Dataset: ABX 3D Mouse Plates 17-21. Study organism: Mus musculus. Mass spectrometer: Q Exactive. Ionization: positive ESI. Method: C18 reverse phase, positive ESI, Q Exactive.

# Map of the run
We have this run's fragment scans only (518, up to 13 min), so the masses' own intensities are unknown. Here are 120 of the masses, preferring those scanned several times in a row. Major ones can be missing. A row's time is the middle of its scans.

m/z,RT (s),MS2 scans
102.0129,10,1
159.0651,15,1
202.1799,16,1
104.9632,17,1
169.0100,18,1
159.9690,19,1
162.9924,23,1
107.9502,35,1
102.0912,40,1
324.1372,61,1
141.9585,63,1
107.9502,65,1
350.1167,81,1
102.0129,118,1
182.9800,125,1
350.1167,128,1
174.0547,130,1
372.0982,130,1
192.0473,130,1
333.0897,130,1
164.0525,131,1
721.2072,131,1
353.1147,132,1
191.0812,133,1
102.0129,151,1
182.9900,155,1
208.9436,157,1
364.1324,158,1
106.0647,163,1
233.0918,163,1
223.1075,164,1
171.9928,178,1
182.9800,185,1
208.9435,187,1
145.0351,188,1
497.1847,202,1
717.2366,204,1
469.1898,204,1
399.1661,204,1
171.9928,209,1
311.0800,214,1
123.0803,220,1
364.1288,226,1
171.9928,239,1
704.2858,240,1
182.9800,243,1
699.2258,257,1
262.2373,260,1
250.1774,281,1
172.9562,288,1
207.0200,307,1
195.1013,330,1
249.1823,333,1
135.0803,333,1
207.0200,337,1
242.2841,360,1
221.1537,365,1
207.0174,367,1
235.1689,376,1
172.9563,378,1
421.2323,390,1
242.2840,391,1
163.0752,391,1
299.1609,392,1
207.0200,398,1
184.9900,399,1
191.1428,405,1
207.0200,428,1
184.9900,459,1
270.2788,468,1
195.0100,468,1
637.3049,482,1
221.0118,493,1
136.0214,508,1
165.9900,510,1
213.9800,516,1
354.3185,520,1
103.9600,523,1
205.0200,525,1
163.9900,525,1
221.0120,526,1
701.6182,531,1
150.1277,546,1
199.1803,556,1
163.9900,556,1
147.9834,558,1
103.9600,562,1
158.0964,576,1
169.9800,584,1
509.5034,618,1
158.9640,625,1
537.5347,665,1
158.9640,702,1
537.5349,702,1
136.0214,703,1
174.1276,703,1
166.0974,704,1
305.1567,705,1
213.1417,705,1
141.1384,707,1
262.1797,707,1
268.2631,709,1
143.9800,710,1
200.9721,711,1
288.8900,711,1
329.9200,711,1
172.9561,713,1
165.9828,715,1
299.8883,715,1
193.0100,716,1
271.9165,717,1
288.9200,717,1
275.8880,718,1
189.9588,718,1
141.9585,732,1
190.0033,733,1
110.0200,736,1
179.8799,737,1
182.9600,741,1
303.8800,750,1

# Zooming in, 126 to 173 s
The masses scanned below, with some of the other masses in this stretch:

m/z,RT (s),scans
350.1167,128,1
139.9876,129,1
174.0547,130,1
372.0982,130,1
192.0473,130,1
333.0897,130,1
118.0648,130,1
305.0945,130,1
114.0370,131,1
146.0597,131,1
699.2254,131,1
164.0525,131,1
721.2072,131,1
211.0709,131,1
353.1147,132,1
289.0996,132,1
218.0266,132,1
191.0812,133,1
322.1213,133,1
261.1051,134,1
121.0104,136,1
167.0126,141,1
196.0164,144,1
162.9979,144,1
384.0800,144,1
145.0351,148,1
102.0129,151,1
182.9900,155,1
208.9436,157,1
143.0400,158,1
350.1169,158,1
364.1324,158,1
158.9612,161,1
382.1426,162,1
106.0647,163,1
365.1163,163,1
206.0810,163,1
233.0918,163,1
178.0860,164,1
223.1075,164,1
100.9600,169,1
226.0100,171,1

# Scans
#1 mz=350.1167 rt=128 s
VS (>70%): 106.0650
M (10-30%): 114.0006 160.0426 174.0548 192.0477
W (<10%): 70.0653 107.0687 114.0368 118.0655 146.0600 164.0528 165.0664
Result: Neutral formula C16H19N3O4S ([M+H]+); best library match Ampicillin, SMILES CC1(C)SC2C(N=C(O)C(N)c3ccccc3)C(=O)N2C1C(=O)O.
Peak formulas, by exact mass: 70.0653 C4H8N+; 106.0650 C7H8N+ (piece *C(N)c1ccccc1); 114.0006 C4H4NOS+; 114.0368 C5H8NS+; 118.0655 C8H8N+; 146.0600 C9H8NO+; 160.0426 C6H10NO2S+; 164.0528 C9H10NS+; 165.0664 C8H9N2O2+; 174.0548 C10H8NO2+; 192.0477 C10H10NOS+

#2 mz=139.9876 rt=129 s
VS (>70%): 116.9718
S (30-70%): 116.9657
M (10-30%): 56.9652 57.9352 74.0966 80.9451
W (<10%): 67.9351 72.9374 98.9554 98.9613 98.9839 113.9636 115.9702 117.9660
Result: Reads as inorganic or metal-containing ion. Confidence 0.80.

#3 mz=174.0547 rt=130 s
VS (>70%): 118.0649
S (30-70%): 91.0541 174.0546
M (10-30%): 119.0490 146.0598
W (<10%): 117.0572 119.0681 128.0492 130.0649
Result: The ion is C10H8NO2+. Confidence 1.00.
Peak formulas, by exact mass: 91.0541 C7H7+; 118.0649 C8H8N+; 119.0490 C8H7O+; 146.0598 C9H8NO+; 174.0546 precursor

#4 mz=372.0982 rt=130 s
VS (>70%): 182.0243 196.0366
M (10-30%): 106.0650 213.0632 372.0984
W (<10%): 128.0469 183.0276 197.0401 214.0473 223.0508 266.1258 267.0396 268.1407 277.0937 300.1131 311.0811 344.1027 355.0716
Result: Comes out with scan 1, and together they fit one molecule, C16H19N3O4S, as [M+H]+ there and [M+Na]+ here. C16H19N3O4S, seen as [M+Na]+. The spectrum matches Ampicillin, CC1(C)SC2C(N=C(O)C(N)c3ccccc3)C(=O)N2C1C(=O)O (MSI level 2).
Peak formulas, by exact mass: 106.0650 C7H8N+ (piece *C(N)c1ccccc1); 128.0469 C7H7NNa+; 196.0366 C10H7NNaO2+; 213.0632 C10H10N2NaO2+; 214.0473 C10H9NNaO3+; 266.1258 C14H17N3NaO+; 277.0937 C15H14N2NaO2+; 300.1131 C14H19N3NaOS+; 311.0811 C15H16N2NaO2S+; 344.1027 C15H19N3NaO3S+; 355.0716 C16H16N2NaO4S+; 372.0984 precursor

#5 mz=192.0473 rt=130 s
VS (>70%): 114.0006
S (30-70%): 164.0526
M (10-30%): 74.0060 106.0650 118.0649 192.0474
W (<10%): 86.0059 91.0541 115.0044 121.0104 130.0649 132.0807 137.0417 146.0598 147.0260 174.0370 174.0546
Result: The ion is C10H10NOS+. Confidence 0.97.
Peak formulas, by exact mass: 74.0060 C2H4NS+; 86.0059 C3H4NS+; 106.0650 C7H8N+; 114.0006 C4H4NOS+; 118.0649 C8H8N+; 121.0104 C7H5S+; 130.0649 C9H8N+; 146.0598 C9H8NO+; 147.0260 C9H7S+; 164.0526 C9H10NS+; 192.0474 precursor

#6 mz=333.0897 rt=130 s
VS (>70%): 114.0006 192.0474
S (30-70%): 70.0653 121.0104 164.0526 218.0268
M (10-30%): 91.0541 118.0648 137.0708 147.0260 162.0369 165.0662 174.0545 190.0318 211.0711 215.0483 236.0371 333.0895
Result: Ion C16H17N2O4S+, likely [M+H]+ of C16H16N2O4S; structure open. Confidence 0.75.
Peak formulas, by exact mass: 70.0653 C4H8N+; 91.0541 C7H7+; 114.0006 C4H4NOS+; 118.0648 C8H8N+; 121.0104 C7H5S+; 137.0708 C7H9N2O+; 147.0260 C9H7S+; 162.0369 C9H8NS+; 164.0526 C9H10NS+; 165.0662 C8H9N2O2+; 174.0545 C10H8NO2+; 190.0318 C10H8NOS+; 192.0474 C10H10NOS+; 211.0711 C9H11N2O4+; 215.0483 C8H11N2O3S+; 218.0268 C11H8NO2S+; 236.0371 C11H10NO3S+; 333.0895 precursor
Candidates for C16H18N2O5S [M+H-H2O]+, with the chance of each: CC1(C)SC2C(NC(=O)C(O)c3ccccc3)C(=O)N2C1C(=O)O, p=11%; not listed, p=89%

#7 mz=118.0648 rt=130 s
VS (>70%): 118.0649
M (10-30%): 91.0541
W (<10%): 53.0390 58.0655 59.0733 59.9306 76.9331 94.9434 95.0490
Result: The ion is C8H8N+. Confidence 0.98.
Peak formulas, by exact mass: 53.0390 C4H5+; 91.0541 C7H7+; 118.0649 precursor

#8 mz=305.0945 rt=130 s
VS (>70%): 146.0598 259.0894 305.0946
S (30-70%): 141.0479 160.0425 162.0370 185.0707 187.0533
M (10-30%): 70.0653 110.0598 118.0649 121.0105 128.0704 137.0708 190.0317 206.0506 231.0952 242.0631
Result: Ion C15H17N2O3S+, likely [M+H]+ of C15H16N2O3S; structure open. Confidence 0.79.
Peak formulas, by exact mass: 70.0653 C4H8N+; 110.0598 C6H8NO+; 118.0649 C8H8N+; 121.0105 C7H5S+; 128.0704 C6H10NO2+; 137.0708 C7H9N2O+; 141.0479 C6H9N2S+; 146.0598 C9H8NO+; 160.0425 C6H10NO2S+; 162.0370 C9H8NS+; 185.0707 C11H9N2O+; 187.0533 C7H11N2O2S+; 190.0317 C10H8NOS+; 206.0506 C10H10N2OS+•; 231.0952 C13H15N2S+; 242.0631 C14H12NOS+; 259.0894 C14H15N2OS+; 305.0946 precursor
Candidates, with the chance of each: CC1(C)SC2C(N=Cc3ccccc3)C(=O)N2C1C(=O)O as [M+H]+ (in silico), p=15%; CC1(C)SC2N(C(=O)C2(N)C(O)c2ccccc2)C1C(=O)O as [M+H-H2O]+, p=7%; not listed, p=78%

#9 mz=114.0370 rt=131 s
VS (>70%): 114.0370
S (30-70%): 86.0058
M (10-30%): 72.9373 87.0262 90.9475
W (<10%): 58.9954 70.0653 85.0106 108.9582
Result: The ion is C5H8NS+. Confidence 0.99.
Peak formulas, by exact mass: 58.9954 C2H3S+; 86.0058 C3H4NS+; 87.0262 C4H7S+; 114.0370 precursor
Candidates for C5H7NS [M+H]+, with the chance of each: 4,5-dimethylthiazole, Cc1ncsc1C, p=19%; 4-ethenyl-4,5-dihydro-1,3-thiazole, C=CC1CSC=N1, p=4%; not listed, p=77%

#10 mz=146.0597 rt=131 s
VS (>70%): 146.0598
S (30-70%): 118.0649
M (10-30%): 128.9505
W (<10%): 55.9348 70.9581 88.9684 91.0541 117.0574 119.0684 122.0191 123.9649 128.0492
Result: The ion is C9H8NO+. Confidence 1.00. Likely class: Indoles and derivatives.
Peak formulas, by exact mass: 91.0541 C7H7+; 118.0649 C8H8N+; 146.0598 precursor

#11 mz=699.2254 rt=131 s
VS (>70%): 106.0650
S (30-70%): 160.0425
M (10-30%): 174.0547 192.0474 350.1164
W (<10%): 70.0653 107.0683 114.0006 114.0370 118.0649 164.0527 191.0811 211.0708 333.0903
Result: Comes out with scan 1, and the two masses fit one molecule, C16H19N3O4S, as [M+H]+ there and [2M+H]+ here. That would make the ion C32H39N6O8S2+.
Peak formulas, by exact mass: 70.0653 C4H8N+; 106.0650 C7H8N+; 114.0006 C4H4NOS+; 160.0425 C6H10NO2S+; 164.0527 C9H10NS+; 174.0547 C10H8NO2+; 192.0474 C10H10NOS+

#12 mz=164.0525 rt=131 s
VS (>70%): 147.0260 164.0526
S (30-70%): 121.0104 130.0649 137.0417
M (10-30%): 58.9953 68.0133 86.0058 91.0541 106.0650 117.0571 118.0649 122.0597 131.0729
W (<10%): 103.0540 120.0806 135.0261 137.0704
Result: The ion is C9H10NS+. Confidence 1.00.
Peak formulas, by exact mass: 58.9953 C2H3S+; 86.0058 C3H4NS+; 91.0541 C7H7+; 103.0540 C8H7+; 106.0650 C7H8N+; 117.0571 C8H7N+•; 118.0649 C8H8N+; 120.0806 C8H10N+; 121.0104 C7H5S+; 130.0649 C9H8N+; 131.0729 C9H9N+•; 135.0261 C8H7S+; 137.0417 C8H9S+; 147.0260 C9H7S+; 164.0526 precursor

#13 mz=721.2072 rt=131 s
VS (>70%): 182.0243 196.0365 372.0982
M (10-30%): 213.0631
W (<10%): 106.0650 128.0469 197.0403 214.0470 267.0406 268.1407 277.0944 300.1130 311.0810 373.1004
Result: Comes out with scan 1, and together they fit one molecule, C16H19N3O4S, as [M+H]+ there and [2M+Na]+ here. That would make the ion C32H38N6NaO8S2+.
Peak formulas, by exact mass: 106.0650 C7H8N+; 128.0469 C7H7NNa+; 196.0365 C10H7NNaO2+; 213.0631 C10H10N2NaO2+

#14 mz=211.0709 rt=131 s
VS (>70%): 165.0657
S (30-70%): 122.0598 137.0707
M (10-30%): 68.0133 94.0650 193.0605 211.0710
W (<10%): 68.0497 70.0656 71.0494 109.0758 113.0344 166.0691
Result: Ion C9H11N2O4+, likely [M+H]+ of C9H10N2O4; structure open. Confidence 0.96.
Peak formulas, by exact mass: 68.0133 C3H2NO+; 71.0494 C4H7O+; 94.0650 C6H8N+; 122.0598 C7H8NO+; 137.0707 C7H9N2O+; 165.0657 C8H9N2O2+; 193.0605 C9H9N2O3+; 211.0710 precursor

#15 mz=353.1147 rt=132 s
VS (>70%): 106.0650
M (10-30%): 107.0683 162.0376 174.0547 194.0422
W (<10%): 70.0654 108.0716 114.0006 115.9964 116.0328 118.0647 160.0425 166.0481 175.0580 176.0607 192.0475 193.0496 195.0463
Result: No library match. No formula scored well.

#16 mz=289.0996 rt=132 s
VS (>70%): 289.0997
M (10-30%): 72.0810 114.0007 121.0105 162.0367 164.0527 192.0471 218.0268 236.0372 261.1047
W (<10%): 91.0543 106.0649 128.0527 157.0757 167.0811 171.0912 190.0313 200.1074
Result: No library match. Tentative formulas, best first: C15H17N2O2S+, score 0.21. Neutral losses: CO to 261.1047.

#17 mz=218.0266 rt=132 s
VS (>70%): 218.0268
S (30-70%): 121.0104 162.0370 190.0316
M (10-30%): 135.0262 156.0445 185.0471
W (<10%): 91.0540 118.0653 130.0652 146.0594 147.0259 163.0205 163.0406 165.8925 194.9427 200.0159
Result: The ion is C11H8NO2S+. Confidence 0.91.
Peak formulas, by exact mass: 118.0653 C8H8N+; 121.0104 C7H5S+; 130.0652 C9H8N+; 135.0262 C8H7S+; 146.0594 C9H8NO+; 147.0259 C9H7S+; 156.0445 C10H6NO+; 162.0370 C9H8NS+; 185.0471 C11H7NO2+•; 190.0316 C10H8NOS+; 200.0159 C11H6NOS+; 218.0268 precursor

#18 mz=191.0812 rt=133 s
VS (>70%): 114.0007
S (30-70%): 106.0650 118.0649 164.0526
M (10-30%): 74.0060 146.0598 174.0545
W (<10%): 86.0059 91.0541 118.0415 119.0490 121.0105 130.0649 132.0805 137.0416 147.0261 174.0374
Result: The ion is C10H11N2O2+. Another ion of the same compound would help confirm this. Some main peaks are unassigned, so the spectrum may be mixed.

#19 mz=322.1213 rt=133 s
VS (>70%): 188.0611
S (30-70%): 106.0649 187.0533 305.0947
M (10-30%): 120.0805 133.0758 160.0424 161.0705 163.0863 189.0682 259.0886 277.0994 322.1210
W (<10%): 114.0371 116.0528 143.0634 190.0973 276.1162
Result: Elutes with scan 8, and the two masses fit one molecule, C15H16N2O3S, as [M+H]+ there and [M+NH4]+ here. So this ion is probably C15H20N3O3S+.
Peak formulas, by exact mass: 106.0649 C7H8N+; 114.0371 C5H8NS+; 116.0528 C5H10NS+; 120.0805 C8H10N+; 133.0758 C8H9N2+; 143.0634 C6H11N2S+; 160.0424 C6H10NO2S+; 161.0705 C9H9N2O+; 163.0863 C9H11N2O+; 187.0533 C7H11N2O2S+; 190.0973 C10H12N3O+; 276.1162 C14H18N3OS+; 277.0994 C14H17N2O2S+; 305.0947 C15H17N2O3S+; 322.1210 precursor

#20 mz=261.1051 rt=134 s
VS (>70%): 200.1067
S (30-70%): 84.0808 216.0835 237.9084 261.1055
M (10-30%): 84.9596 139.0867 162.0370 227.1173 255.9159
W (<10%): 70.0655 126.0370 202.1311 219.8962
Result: Ion formula probably C14H17N2OS+. This scan alone may not settle the call. Confidence 0.71.
Peak formulas, by exact mass: 70.0655 C4H8N+; 84.0808 C5H10N+; 126.0370 C6H8NS+; 139.0867 C7H11N2O+; 162.0370 C9H8NS+; 200.1067 C13H14NO+; 216.0835 C13H14NS+; 227.1173 C14H15N2O+; 261.1055 precursor

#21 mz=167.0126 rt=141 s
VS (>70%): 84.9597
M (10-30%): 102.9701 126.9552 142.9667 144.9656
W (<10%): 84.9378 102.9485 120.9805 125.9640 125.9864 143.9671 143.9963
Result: Reads as inorganic or metal-containing ion. Confidence 0.80.

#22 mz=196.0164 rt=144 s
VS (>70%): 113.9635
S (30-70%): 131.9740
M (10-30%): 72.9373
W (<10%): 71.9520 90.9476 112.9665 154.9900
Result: Reads as inorganic or metal-containing ion. Confidence 0.80.

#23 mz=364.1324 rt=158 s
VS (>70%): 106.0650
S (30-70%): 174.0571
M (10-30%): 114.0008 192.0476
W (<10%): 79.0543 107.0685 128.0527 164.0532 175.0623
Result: [M+H]+ of C17H21N3O4S; a weak lead is CC1(C)SC2C(NC(=O)C(N)c3ccccc3)C(=O)N2C1C(=O)CO or something close to it. Confidence 0.51.
Peak formulas, by exact mass: 106.0650 C7H8N+; 114.0008 C4H4NOS+; 128.0527 C6H10NS+; 164.0532 C9H10NS+; 192.0476 C10H10NOS+

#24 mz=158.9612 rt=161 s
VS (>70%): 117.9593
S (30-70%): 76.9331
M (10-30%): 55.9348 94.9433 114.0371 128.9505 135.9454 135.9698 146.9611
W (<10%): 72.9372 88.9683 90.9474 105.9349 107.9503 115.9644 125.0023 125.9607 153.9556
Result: Reads as inorganic or metal-containing ion. Confidence 0.80.

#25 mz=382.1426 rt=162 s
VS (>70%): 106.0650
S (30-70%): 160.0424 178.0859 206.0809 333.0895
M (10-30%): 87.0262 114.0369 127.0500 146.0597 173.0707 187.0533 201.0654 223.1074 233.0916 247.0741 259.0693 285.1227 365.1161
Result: Ion C17H24N3O5S+, likely [M+H]+ of C17H23N3O5S; structure open. Confidence 0.81. Likely class: Carboxylic acids and derivatives.
Peak formulas, by exact mass: 87.0262 C4H7S+; 106.0650 C7H8N+; 114.0369 C5H8NS+; 127.0500 C5H7N2O2+; 146.0597 C9H8NO+; 160.0424 C6H10NO2S+; 173.0707 C10H9N2O+; 178.0859 C10H12NO2+; 201.0654 C11H9N2O2+; 206.0809 C11H12NO3+; 223.1074 C11H15N2O3+; 233.0916 C12H13N2O3+; 285.1227 C16H17N2O3+; 333.0895 C16H17N2O4S+; 365.1161 C17H21N2O5S+
Candidates for C17H23N3O5S [M+H]+, with the chance of each: COC(=O)C(NC(=O)C(N)c1ccccc1)C1NC(C(=O)O)C(C)(C)S1 (in silico), p=14%; not listed, p=86%

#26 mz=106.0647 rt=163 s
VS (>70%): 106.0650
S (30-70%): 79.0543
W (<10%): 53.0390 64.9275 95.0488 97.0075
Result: Ion formula probably C7H8N+. May be an in-source fragment. Confidence 0.89.
Peak formulas, by exact mass: 79.0543 C6H7+; 106.0650 precursor

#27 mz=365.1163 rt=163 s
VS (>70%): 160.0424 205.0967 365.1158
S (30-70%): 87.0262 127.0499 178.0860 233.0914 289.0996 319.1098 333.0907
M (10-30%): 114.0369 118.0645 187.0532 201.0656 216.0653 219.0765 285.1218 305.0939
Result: Comes out with scan 25, and the two masses fit one molecule, C17H23N3O5S, as [M+H]+ there and [M+H-NH3]+ here. The ion is then C17H21N2O5S+.
Peak formulas, by exact mass: 87.0262 C4H7S+; 114.0369 C5H8NS+; 118.0645 C8H8N+; 127.0499 C5H7N2O2+; 160.0424 C6H10NO2S+; 178.0860 C10H12NO2+; 187.0532 C7H11N2O2S+; 201.0656 C11H9N2O2+; 205.0967 C11H13N2O2+; 216.0653 C12H10NO3+; 219.0765 C11H11N2O3+; 233.0914 C12H13N2O3+; 289.0996 C15H17N2O2S+; 319.1098 C16H19N2O3S+; 333.0907 C16H17N2O4S+; 365.1158 precursor

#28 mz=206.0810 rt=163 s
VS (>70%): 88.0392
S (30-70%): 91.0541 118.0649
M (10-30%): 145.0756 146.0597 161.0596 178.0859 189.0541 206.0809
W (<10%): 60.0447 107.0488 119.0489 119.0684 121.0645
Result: The ion is C11H12NO3+. Confidence 0.99.
Peak formulas, by exact mass: 60.0447 C2H6NO+; 88.0392 C3H6NO2+; 91.0541 C7H7+; 107.0488 C7H7O+; 118.0649 C8H8N+; 119.0489 C8H7O+; 146.0597 C9H8NO+; 161.0596 C10H9O2+; 178.0859 C10H12NO2+; 189.0541 C11H9O3+; 206.0809 precursor

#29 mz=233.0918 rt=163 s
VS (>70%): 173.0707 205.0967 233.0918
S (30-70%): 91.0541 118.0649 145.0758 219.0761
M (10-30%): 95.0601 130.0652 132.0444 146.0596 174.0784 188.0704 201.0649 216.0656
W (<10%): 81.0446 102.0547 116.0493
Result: The ion is C12H13N2O3+. Confidence 0.91.
Peak formulas, by exact mass: 81.0446 C4H5N2+; 91.0541 C7H7+; 95.0601 C5H7N2+; 102.0547 C4H8NO2+; 116.0493 C8H6N+; 118.0649 C8H8N+; 130.0652 C9H8N+; 132.0444 C8H6NO+; 145.0758 C9H9N2+; 146.0596 C9H8NO+; 173.0707 C10H9N2O+; 174.0784 C10H10N2O+•; 188.0704 C11H10NO2+; 201.0649 C11H9N2O2+; 205.0967 C11H13N2O2+; 216.0656 C12H10NO3+; 219.0761 C11H11N2O3+; 233.0918 precursor

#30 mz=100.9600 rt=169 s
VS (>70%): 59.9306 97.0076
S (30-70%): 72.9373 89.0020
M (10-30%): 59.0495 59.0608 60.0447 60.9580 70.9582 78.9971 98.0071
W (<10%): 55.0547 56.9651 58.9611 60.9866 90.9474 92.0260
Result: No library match. No formula scored well.

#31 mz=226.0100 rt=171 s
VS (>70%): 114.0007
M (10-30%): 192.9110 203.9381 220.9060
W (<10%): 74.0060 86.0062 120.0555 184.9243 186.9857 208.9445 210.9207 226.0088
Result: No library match. Tentative formulas, best first: C8H8N3OS2+, score 0.43.

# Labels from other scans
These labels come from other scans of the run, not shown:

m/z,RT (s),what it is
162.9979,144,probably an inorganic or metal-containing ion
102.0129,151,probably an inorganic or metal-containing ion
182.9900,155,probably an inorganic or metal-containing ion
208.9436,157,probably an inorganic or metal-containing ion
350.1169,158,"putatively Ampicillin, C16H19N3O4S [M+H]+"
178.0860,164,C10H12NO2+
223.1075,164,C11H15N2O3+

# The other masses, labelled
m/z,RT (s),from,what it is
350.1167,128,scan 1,"putatively Ampicillin, C16H19N3O4S [M+H]+"
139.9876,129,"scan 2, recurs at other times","probably an inorganic or metal-containing ion (perhaps background, or a peak's tail)"
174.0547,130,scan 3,C10H8NO2+
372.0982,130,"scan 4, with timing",probably [M+Na]+ of the molecule that gives 350.1167 (putatively Ampicillin)
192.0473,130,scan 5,C10H10NOS+
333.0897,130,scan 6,probably C16H16N2O4S [M+H]+
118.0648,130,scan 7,C8H8N+
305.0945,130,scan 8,probably C15H16N2O3S [M+H]+
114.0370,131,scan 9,C5H8NS+
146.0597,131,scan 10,C9H8NO+
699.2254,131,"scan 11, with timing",probably [2M+H]+ of the molecule that gives 350.1167 (putatively Ampicillin)
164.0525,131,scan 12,C9H10NS+
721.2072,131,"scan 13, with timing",probably [2M+Na]+ of the molecule that gives 350.1167 (putatively Ampicillin)
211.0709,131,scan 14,probably C9H10N2O4 [M+H]+
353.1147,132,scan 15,unknown
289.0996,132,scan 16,unknown
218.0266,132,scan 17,C11H8NO2S+
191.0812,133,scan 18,probably C10H11N2O2+ (the spectrum may be mixed)
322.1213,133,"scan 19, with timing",probably [M+NH4]+ of the molecule that gives 305.0945 (C15H16N2O3S)
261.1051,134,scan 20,tentatively C14H17N2OS+
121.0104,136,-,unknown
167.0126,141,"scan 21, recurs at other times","probably an inorganic or metal-containing ion (perhaps background, or a peak's tail)"
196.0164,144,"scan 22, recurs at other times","probably an inorganic or metal-containing ion (perhaps background, or a peak's tail)"
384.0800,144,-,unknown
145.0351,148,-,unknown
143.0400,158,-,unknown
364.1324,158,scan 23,"tentatively CC1(C)SC2C(NC(=O)C(N)c3ccccc3)C(=O)N2C1C(=O)CO or an isomer, C17H21N3O4S [M+H]+"
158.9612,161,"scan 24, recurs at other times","probably an inorganic or metal-containing ion (perhaps background, or a peak's tail)"
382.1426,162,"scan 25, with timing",probably [M+NH4]+ of the molecule that gives 365.1163 (C17H20N2O5S)
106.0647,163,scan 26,tentatively C7H8N+
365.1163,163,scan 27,probably C17H20N2O5S [M+H]+
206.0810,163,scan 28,C11H12NO3+
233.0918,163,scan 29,C12H13N2O3+
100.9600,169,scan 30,unknown
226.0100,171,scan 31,unknown

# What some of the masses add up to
- At 128 s, 4 masses probably come from one molecule, putatively Ampicillin (C16H19N3O4S): 350.1167 [M+H]+, 372.0982 [M+Na]+, 699.2254 [2M+H]+ and 721.2072 [2M+Na]+.
- At 130 s, 2 masses probably come from one molecule, C15H16N2O3S: 305.0945 [M+H]+ and 322.1213 [M+NH4]+.
- At 163 s, 2 masses probably come from one molecule, C17H20N2O5S: 365.1163 [M+H]+ and 382.1426 [M+NH4]+.